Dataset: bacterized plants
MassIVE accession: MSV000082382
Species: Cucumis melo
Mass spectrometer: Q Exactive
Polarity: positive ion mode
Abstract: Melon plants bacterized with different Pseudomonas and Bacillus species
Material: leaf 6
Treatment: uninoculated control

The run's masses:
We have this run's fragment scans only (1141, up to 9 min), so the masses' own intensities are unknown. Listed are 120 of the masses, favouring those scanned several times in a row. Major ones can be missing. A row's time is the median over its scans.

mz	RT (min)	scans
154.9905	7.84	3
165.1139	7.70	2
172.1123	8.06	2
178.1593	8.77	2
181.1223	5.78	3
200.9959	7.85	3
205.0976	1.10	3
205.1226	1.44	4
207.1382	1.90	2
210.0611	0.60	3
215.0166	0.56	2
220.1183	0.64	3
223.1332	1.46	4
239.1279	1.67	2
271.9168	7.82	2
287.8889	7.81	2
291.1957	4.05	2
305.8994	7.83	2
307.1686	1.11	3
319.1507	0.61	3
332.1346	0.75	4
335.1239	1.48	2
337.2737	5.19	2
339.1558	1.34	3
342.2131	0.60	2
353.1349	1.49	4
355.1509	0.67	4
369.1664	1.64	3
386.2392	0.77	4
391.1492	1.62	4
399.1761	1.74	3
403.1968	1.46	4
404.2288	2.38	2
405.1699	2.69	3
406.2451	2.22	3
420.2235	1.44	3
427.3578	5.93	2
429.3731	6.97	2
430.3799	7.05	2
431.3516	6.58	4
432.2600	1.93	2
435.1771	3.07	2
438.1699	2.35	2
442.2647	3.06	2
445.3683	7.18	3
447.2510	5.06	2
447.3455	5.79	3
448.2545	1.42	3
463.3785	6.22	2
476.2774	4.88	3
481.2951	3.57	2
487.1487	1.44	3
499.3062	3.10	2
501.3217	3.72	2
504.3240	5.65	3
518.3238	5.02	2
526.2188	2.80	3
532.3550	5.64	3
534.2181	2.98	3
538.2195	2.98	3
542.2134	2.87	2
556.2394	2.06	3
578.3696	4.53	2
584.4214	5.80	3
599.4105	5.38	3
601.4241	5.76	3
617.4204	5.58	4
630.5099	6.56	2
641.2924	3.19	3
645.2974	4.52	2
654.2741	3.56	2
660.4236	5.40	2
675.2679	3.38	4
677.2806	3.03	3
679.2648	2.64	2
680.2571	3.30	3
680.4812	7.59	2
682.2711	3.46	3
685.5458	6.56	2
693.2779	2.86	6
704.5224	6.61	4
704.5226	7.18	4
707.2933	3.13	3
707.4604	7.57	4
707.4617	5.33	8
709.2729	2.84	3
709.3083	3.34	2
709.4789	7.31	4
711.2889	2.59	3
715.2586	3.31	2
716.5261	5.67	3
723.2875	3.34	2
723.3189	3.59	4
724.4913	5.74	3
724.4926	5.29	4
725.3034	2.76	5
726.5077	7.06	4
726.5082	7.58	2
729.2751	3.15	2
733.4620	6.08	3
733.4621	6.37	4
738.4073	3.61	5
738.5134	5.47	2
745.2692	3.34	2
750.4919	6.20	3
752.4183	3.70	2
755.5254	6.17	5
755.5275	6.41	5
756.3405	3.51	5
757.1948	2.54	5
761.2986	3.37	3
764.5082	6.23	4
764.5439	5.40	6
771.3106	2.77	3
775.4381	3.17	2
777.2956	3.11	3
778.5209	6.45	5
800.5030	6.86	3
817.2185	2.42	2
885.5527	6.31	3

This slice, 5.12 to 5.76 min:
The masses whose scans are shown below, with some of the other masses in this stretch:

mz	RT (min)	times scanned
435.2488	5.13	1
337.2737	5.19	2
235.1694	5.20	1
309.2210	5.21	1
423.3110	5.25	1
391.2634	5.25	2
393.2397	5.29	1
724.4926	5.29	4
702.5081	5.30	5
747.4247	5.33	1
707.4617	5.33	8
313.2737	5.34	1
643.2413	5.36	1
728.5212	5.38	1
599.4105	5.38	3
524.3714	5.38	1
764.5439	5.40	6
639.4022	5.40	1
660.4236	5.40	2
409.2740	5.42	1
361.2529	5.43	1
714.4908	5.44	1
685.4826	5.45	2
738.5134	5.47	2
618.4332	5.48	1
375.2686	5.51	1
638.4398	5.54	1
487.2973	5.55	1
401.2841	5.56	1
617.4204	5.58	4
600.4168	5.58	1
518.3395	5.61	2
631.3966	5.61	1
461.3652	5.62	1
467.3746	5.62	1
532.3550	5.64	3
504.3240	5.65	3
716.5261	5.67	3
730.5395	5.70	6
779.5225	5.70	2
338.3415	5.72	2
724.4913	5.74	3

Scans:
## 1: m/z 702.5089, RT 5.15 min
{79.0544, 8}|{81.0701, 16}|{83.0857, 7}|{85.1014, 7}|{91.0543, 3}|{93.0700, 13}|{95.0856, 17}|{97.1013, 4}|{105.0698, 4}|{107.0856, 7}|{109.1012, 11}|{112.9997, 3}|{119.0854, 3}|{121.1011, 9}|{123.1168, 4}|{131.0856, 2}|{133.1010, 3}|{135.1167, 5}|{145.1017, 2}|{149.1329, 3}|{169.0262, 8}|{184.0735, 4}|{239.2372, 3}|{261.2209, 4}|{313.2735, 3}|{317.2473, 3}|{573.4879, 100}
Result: The ion is C38H73NO8P+. Estimated probability 0.99.
Annotated peaks:
79.0544: C6H7+
81.0701: C6H9+
83.0857: C6H11+
85.1014: C6H13+
93.0700: C7H9+
95.0856: C7H11+
107.0856: C8H11+
109.1012: C8H13+
121.1011: C9H13+
123.1168: C9H15+
135.1167: C10H15+
169.0262: C4H10O5P+
184.0735: C5H15NO4P+
573.4879: C37H65O4+

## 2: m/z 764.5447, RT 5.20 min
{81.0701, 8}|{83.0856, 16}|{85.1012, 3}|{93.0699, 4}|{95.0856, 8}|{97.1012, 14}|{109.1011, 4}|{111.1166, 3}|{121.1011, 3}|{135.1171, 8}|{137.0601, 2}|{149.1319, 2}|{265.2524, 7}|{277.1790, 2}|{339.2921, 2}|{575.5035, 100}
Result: Fragments are those of a phosphatidylglycerol (or its isomer BMP). Mass fits PG 34:2, C40H75O10P, as [M+NH4]+. Sum composition; the individual chains are not resolved.
Annotated peaks:
81.0701: C6H9+
83.0856: C6H11+
95.0856: C7H11+
97.1012: C7H13+
109.1011: C8H13+
135.1171: C10H15+
265.2524: C18H33O+
575.5035: C37H67O4+

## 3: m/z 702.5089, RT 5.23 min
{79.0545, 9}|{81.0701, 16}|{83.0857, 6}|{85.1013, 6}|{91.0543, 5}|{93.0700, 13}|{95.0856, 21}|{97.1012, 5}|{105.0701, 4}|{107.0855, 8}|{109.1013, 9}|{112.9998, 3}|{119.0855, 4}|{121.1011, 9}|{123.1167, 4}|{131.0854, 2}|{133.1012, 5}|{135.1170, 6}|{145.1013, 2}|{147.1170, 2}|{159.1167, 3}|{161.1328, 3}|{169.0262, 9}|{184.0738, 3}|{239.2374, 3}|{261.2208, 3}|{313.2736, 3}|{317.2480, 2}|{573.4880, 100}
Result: The ion is C38H73NO8P+. Estimated probability 0.99.
Annotated peaks:
79.0545: C6H7+
81.0701: C6H9+
83.0857: C6H11+
85.1013: C6H13+
91.0543: C7H7+
93.0700: C7H9+
95.0856: C7H11+
97.1012: C7H13+
107.0855: C8H11+
109.1013: C8H13+
121.1011: C9H13+
133.1012: C10H13+
135.1170: C10H15+
169.0262: C4H10O5P+
573.4880: C37H65O4+

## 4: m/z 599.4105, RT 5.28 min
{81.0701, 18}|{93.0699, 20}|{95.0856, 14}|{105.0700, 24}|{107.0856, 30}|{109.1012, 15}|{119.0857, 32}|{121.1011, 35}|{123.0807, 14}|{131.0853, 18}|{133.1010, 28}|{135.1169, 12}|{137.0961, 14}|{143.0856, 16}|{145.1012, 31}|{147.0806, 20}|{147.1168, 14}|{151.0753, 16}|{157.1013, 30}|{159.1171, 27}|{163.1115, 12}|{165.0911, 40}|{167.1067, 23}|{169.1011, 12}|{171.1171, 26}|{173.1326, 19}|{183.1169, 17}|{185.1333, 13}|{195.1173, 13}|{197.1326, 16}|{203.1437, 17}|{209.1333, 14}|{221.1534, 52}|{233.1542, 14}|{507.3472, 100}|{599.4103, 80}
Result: The ion is C40H55O4+. Estimated probability 0.99.
Annotated peaks:
81.0701: C6H9+
93.0699: C7H9+
95.0856: C7H11+
105.0700: C8H9+
107.0856: C8H11+
109.1012: C8H13+
119.0857: C9H11+
121.1011: C9H13+
123.0807: C8H11O+
131.0853: C10H11+
133.1010: C10H13+
135.1169: C10H15+
137.0961: C9H13O+
143.0856: C11H11+
145.1012: C11H13+
147.0806: C10H11O+
147.1168: C11H15+
151.0753: C9H11O2+
157.1013: C12H13+
159.1171: C12H15+
163.1115: C11H15O+
165.0911: C10H13O2+
167.1067: C10H15O2+
169.1011: C13H13+
171.1171: C13H15+
173.1326: C13H17+
183.1169: C14H15+
185.1333: C14H17+
195.1173: C15H15+
197.1326: C15H17+
203.1437: C14H19O+
209.1333: C16H17+
221.1534: C14H21O2+
233.1542: C15H21O2+
507.3472: C33H47O4+ (loss of C7H8)
599.4103: precursor

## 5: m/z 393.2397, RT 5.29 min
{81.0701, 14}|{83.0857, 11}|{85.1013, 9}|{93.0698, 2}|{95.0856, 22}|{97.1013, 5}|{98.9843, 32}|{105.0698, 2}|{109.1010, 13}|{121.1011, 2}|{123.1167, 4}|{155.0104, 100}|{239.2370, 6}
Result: The ion is C19H38O6P+. Estimated probability 0.99.
Annotated peaks:
81.0701: C6H9+
83.0857: C6H11+
85.1013: C6H13+
95.0856: C7H11+
97.1013: C7H13+
98.9843: H4O4P+
109.1010: C8H13+
123.1167: C9H15+
155.0104: C3H8O5P+
239.2370: C16H31O+

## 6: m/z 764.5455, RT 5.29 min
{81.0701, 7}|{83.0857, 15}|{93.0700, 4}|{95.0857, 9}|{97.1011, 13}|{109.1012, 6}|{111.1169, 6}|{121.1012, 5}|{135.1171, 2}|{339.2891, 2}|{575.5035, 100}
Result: Level 3: PG 34:2 | C40H75O10P | [M+NH4]+.
Annotated peaks:
81.0701: C6H9+
83.0857: C6H11+
93.0700: C7H9+
95.0857: C7H11+
97.1011: C7H13+
109.1012: C8H13+
111.1169: C8H15+
121.1012: C9H13+
575.5035: C37H67O4+

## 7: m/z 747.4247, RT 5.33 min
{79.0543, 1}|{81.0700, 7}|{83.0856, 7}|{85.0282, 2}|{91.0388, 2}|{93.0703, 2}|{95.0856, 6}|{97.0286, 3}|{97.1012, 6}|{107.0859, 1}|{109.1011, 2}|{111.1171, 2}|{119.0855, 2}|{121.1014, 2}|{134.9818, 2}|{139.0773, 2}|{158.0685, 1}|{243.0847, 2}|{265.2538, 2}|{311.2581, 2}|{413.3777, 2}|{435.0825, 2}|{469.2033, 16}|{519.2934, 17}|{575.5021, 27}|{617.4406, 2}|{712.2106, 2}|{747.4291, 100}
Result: Low-mass fragments fit 121.1014 C9H13+, 119.0855 C9H11+, 111.1171 C8H15+, 109.1011 C8H13+, 107.0859 C8H11+, 97.1012 C7H13+, 97.0286 C5H5O2+, 95.0856 C7H11+, 93.0703 C7H9+, 91.0388 C3H7O3+, 85.0282 C4H5O2+, 83.0856 C6H11+, 81.0700 C6H9+, 79.0543 C6H7+. No confident formula. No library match.

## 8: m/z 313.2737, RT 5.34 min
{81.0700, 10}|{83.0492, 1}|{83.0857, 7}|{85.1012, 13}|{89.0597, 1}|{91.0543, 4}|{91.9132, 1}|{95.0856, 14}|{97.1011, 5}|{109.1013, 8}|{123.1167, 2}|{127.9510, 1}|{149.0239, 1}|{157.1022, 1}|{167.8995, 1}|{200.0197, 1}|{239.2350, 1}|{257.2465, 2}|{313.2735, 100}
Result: The ion is C19H37O3+. Estimated probability 1.00.
Annotated peaks:
81.0700: C6H9+
83.0492: C5H7O+
83.0857: C6H11+
85.1012: C6H13+
91.0543: C7H7+
95.0856: C7H11+
97.1011: C7H13+
109.1013: C8H13+
123.1167: C9H15+
313.2735: precursor

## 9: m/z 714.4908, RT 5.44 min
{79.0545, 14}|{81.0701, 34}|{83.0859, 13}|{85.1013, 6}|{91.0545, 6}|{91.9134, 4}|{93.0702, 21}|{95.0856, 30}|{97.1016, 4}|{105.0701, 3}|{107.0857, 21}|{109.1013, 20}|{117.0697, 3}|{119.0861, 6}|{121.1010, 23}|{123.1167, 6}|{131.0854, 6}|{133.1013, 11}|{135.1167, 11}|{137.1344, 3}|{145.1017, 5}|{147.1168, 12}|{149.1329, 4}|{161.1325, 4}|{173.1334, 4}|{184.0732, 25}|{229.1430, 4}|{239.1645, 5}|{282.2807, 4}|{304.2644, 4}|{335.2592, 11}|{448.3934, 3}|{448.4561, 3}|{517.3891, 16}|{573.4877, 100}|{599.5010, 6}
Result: Low-mass fragments fit 147.1168 C11H15+, 145.1017 C11H13+, 135.1167 C10H15+, 133.1013 C10H13+, 131.0854 C10H11+, 123.1167 C9H15+, 121.1010 C9H13+, 119.0861 C9H11+, 109.1013 C8H13+, 107.0857 C8H11+, 95.0856 C7H11+, 93.0702 C7H9+, 91.0545 C7H7+, 85.1013 C6H13+, 83.0859 C6H11+, 81.0701 C6H9+, 79.0545 C6H7+. Formula candidates: C37H68N3O10+ 0.49. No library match.

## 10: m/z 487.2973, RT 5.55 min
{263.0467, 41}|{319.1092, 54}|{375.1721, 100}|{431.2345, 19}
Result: Tentatively CC(C)(C)c1cc2c(c(C(C)(C)C)c1)OP(=O)(O)Oc1c(cc(C(C)(C)C)cc1C(C)(C)C)C2 (C29H43O4P, [M+H]+). Estimated probability 0.54.
Annotated peaks:
263.0467: C13H12O4P+
319.1092: C17H20O4P+
375.1721: C21H28O4P+
431.2345: C25H36O4P+ (loss of C4H8)
Possible structures for C29H43O4P [M+H]+ (probability):
CC(C)(C)c1cc2c(c(C(C)(C)C)c1)OP(=O)(O)Oc1c(cc(C(C)(C)C)cc1C(C)(C)C)C2, p=54%
CC(C)(C)c1ccc2c(C(C)(C)C)c1Cc1c(C(C)(C)C)ccc(c1C(C)(C)C)OP(=O)(O)O2, p=4%
COP1(=O)Oc2c(cc(C(C)(C)C)cc2C(C)(C)C)-c2cc(C(C)(C)C)cc(C(C)(C)C)c2O1, p=4%
CC(C)(C)c1cc2c(c(C(C)(C)C)c1)Cc1c(cc(C(C)(C)C)cc1C(C)(C)C)OP(=O)(O)O2, p=4%
something else, p=34%

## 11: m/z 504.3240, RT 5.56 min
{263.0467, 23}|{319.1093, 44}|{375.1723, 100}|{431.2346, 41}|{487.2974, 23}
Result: Tentatively CC(C)(C)c1cc2c(c(C(C)(C)C)c1)OP(=O)(O)Oc1c(cc(C(C)(C)C)cc1C(C)(C)C)C2 (C29H43O4P, [M+NH4]+). Estimated probability 0.63.
Annotated peaks:
263.0467: C13H12O4P+
319.1093: C17H20O4P+
375.1723: C21H28O4P+
431.2346: C25H36O4P+ (loss of C4H11N)
487.2974: C29H44O4P+ (loss of NH3)
Possible structures for C29H43O4P [M+NH4]+ (probability):
CC(C)(C)c1cc2c(c(C(C)(C)C)c1)OP(=O)(O)Oc1c(cc(C(C)(C)C)cc1C(C)(C)C)C2, p=63%
something else, p=37%

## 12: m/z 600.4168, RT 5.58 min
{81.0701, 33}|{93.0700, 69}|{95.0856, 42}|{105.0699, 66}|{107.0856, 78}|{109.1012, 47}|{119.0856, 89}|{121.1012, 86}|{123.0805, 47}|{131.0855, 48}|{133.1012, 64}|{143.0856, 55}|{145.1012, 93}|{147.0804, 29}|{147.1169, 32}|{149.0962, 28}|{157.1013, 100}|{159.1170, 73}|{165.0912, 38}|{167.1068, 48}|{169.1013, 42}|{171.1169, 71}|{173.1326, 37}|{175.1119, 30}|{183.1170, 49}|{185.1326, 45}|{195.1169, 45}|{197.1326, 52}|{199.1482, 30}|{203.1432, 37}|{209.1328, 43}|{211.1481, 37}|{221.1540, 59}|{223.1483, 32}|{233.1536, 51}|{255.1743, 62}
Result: Low-mass fragments fit 173.1326 C13H17+, 171.1169 C13H15+, 169.1013 C13H13+, 165.0912 C10H13O2+, 159.1170 C12H15+, 157.1013 C12H13+, 149.0962 C10H13O+, 147.1169 C11H15+, 145.1012 C11H13+, 143.0856 C11H11+, 133.1012 C10H13+, 131.0855 C10H11+, 123.0805 C8H11O+, 121.1012 C9H13+, 119.0856 C9H11+, 109.1012 C8H13+, 107.0856 C8H11+, 105.0699 C8H9+, 95.0856 C7H11+, 93.0700 C7H9+, 81.0701 C6H9+. No confident formula. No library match.

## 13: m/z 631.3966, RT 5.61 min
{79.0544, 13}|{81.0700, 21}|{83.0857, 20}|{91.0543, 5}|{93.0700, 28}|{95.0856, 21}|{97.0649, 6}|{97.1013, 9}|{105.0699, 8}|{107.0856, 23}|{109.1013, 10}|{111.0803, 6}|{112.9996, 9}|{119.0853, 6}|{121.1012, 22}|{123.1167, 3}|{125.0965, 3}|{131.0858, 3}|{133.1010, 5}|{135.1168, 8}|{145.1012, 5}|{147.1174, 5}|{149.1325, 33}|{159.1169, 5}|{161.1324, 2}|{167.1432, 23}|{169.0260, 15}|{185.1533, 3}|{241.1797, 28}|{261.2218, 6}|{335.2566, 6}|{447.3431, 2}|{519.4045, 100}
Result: Low-mass fragments fit 167.1432 C11H19O+, 159.1169 C12H15+, 149.1325 C11H17+, 147.1174 C11H15+, 145.1012 C11H13+, 135.1168 C10H15+, 133.1010 C10H13+, 121.1012 C9H13+, 119.0853 C9H11+, 111.0803 C7H11O+, 109.1013 C8H13+, 107.0856 C8H11+, 105.0699 C8H9+, 97.1013 C7H13+, 97.0649 C6H9O+, 95.0856 C7H11+, 93.0700 C7H9+, 91.0543 C7H7+, 83.0857 C6H11+, 81.0700 C6H9+, 79.0544 C6H7+. Formula candidates: C33H60O9P+ 0.33. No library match.

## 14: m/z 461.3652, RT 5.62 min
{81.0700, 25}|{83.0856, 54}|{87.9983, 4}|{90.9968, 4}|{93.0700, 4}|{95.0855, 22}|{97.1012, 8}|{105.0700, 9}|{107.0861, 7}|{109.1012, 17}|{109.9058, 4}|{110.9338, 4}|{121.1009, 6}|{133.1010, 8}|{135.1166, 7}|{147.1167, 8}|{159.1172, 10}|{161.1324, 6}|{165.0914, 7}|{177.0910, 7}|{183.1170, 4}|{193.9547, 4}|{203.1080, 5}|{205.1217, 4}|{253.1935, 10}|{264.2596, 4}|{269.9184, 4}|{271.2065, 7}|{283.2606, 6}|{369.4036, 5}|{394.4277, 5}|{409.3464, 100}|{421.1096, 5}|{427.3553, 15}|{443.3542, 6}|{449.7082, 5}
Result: The ion is C29H49O4+. Estimated probability 0.99.
Annotated peaks:
81.0700: C6H9+
83.0856: C6H11+
93.0700: C7H9+
95.0855: C7H11+
97.1012: C7H13+
105.0700: C8H9+
107.0861: C8H11+
109.1012: C8H13+
121.1009: C9H13+
133.1010: C10H13+
135.1166: C10H15+
147.1167: C11H15+
159.1172: C12H15+
161.1324: C12H17+
165.0914: C10H13O2+
177.0910: C11H13O2+
183.1170: C14H15+
205.1217: C13H17O2+
271.2065: C19H27O+

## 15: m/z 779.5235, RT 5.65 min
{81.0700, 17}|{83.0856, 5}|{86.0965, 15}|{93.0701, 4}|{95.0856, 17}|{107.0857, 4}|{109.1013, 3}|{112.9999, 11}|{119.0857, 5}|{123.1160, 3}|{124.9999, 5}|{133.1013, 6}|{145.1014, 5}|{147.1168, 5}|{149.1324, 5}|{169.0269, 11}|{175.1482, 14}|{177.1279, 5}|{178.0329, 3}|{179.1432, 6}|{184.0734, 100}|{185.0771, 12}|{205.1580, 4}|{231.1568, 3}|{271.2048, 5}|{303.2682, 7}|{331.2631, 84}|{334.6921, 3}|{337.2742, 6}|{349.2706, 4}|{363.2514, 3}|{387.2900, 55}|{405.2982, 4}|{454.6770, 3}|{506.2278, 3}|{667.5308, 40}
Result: Low-mass fragments fit 149.1324 C11H17+, 147.1168 C11H15+, 133.1013 C10H13+, 119.0857 C9H11+, 95.0856 C7H11+, 86.0965 C5H12N+, 81.0700 C6H9+. No confident formula. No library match.

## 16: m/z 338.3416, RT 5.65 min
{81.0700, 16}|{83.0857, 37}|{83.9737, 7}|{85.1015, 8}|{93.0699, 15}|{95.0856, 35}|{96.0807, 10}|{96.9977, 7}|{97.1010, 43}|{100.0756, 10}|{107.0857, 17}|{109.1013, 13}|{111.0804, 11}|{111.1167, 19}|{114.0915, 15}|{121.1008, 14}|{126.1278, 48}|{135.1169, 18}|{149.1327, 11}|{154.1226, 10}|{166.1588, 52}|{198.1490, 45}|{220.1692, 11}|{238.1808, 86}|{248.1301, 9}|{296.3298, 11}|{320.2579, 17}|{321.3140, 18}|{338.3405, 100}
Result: The ion is C22H44NO+. A better scan would help confirm this. Estimated probability 0.98.
Annotated peaks:
81.0700: C6H9+
83.0857: C6H11+
85.1015: C6H13+
93.0699: C7H9+
95.0856: C7H11+
96.0807: C6H10N+
97.1010: C7H13+
100.0756: C5H10NO+
107.0857: C8H11+
109.1013: C8H13+
111.0804: C7H11O+
111.1167: C8H15+
114.0915: C6H12NO+
121.1008: C9H13+
126.1278: C8H16N+
135.1169: C10H15+
149.1327: C11H17+
154.1226: C9H16NO+
166.1588: C11H20N+
338.3405: precursor

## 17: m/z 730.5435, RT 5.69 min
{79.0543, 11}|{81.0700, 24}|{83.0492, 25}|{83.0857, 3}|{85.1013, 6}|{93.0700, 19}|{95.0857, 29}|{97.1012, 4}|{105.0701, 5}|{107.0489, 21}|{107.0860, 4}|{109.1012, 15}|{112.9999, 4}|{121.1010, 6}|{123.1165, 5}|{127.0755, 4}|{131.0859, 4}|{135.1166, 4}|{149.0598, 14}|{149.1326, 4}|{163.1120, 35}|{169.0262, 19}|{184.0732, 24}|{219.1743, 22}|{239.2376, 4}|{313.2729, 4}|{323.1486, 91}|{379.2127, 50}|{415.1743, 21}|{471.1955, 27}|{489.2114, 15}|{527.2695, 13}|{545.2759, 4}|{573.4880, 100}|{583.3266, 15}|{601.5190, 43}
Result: Low-mass fragments fit 163.1120 C11H15O+, 121.1010 C9H13+, 109.1012 C8H13+, 107.0489 C7H7O+, 95.0857 C7H11+, 93.0700 C7H9+, 85.1013 C6H13+, 83.0492 C5H7O+, 81.0700 C6H9+, 79.0543 C6H7+. No confident formula. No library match.

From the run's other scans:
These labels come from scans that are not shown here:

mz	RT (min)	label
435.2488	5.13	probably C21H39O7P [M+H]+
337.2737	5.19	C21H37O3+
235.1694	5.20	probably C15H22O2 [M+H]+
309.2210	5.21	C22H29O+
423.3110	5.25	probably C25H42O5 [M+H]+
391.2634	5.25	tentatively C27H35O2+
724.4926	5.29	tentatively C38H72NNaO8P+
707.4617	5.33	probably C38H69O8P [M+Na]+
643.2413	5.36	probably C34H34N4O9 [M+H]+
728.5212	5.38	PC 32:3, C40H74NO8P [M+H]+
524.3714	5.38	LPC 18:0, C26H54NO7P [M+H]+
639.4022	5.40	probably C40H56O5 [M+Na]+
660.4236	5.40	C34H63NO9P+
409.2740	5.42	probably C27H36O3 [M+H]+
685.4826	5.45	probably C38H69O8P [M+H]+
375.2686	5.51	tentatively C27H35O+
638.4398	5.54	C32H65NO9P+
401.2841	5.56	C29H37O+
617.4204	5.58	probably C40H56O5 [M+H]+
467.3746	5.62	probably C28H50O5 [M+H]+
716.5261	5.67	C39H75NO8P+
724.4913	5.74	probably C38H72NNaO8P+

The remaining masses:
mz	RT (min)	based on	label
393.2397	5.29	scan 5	C19H38O6P+
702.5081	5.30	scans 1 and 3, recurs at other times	C38H73NO8P+ (perhaps background, or a peak's tail)
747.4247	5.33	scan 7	unknown
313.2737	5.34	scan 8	C19H37O3+
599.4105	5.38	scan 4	C40H55O4+
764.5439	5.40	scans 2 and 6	PG 34:2 or its isomer BMP, C40H75O10P [M+NH4]+
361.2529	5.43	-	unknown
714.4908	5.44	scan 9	unknown
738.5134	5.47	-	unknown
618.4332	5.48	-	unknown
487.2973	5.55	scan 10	tentatively CC(C)(C)c1cc2c(c(C(C)(C)C)c1)OP(=O)(O)Oc1c(cc(C(C)(C)C)cc1C(C)(C)C)C2, C29H43O4P [M+H]+, usually a lab contaminant
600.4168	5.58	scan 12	unknown
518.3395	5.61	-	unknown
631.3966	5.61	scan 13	unknown
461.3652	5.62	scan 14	C29H49O4+
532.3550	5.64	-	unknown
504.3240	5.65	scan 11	tentatively CC(C)(C)c1cc2c(c(C(C)(C)C)c1)OP(=O)(O)Oc1c(cc(C(C)(C)C)cc1C(C)(C)C)C2, C29H43O4P [M+NH4]+, usually a lab contaminant
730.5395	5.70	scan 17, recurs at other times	unknown (perhaps background, or a peak's tail)
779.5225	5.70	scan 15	unknown
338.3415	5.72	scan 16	probably C22H44NO+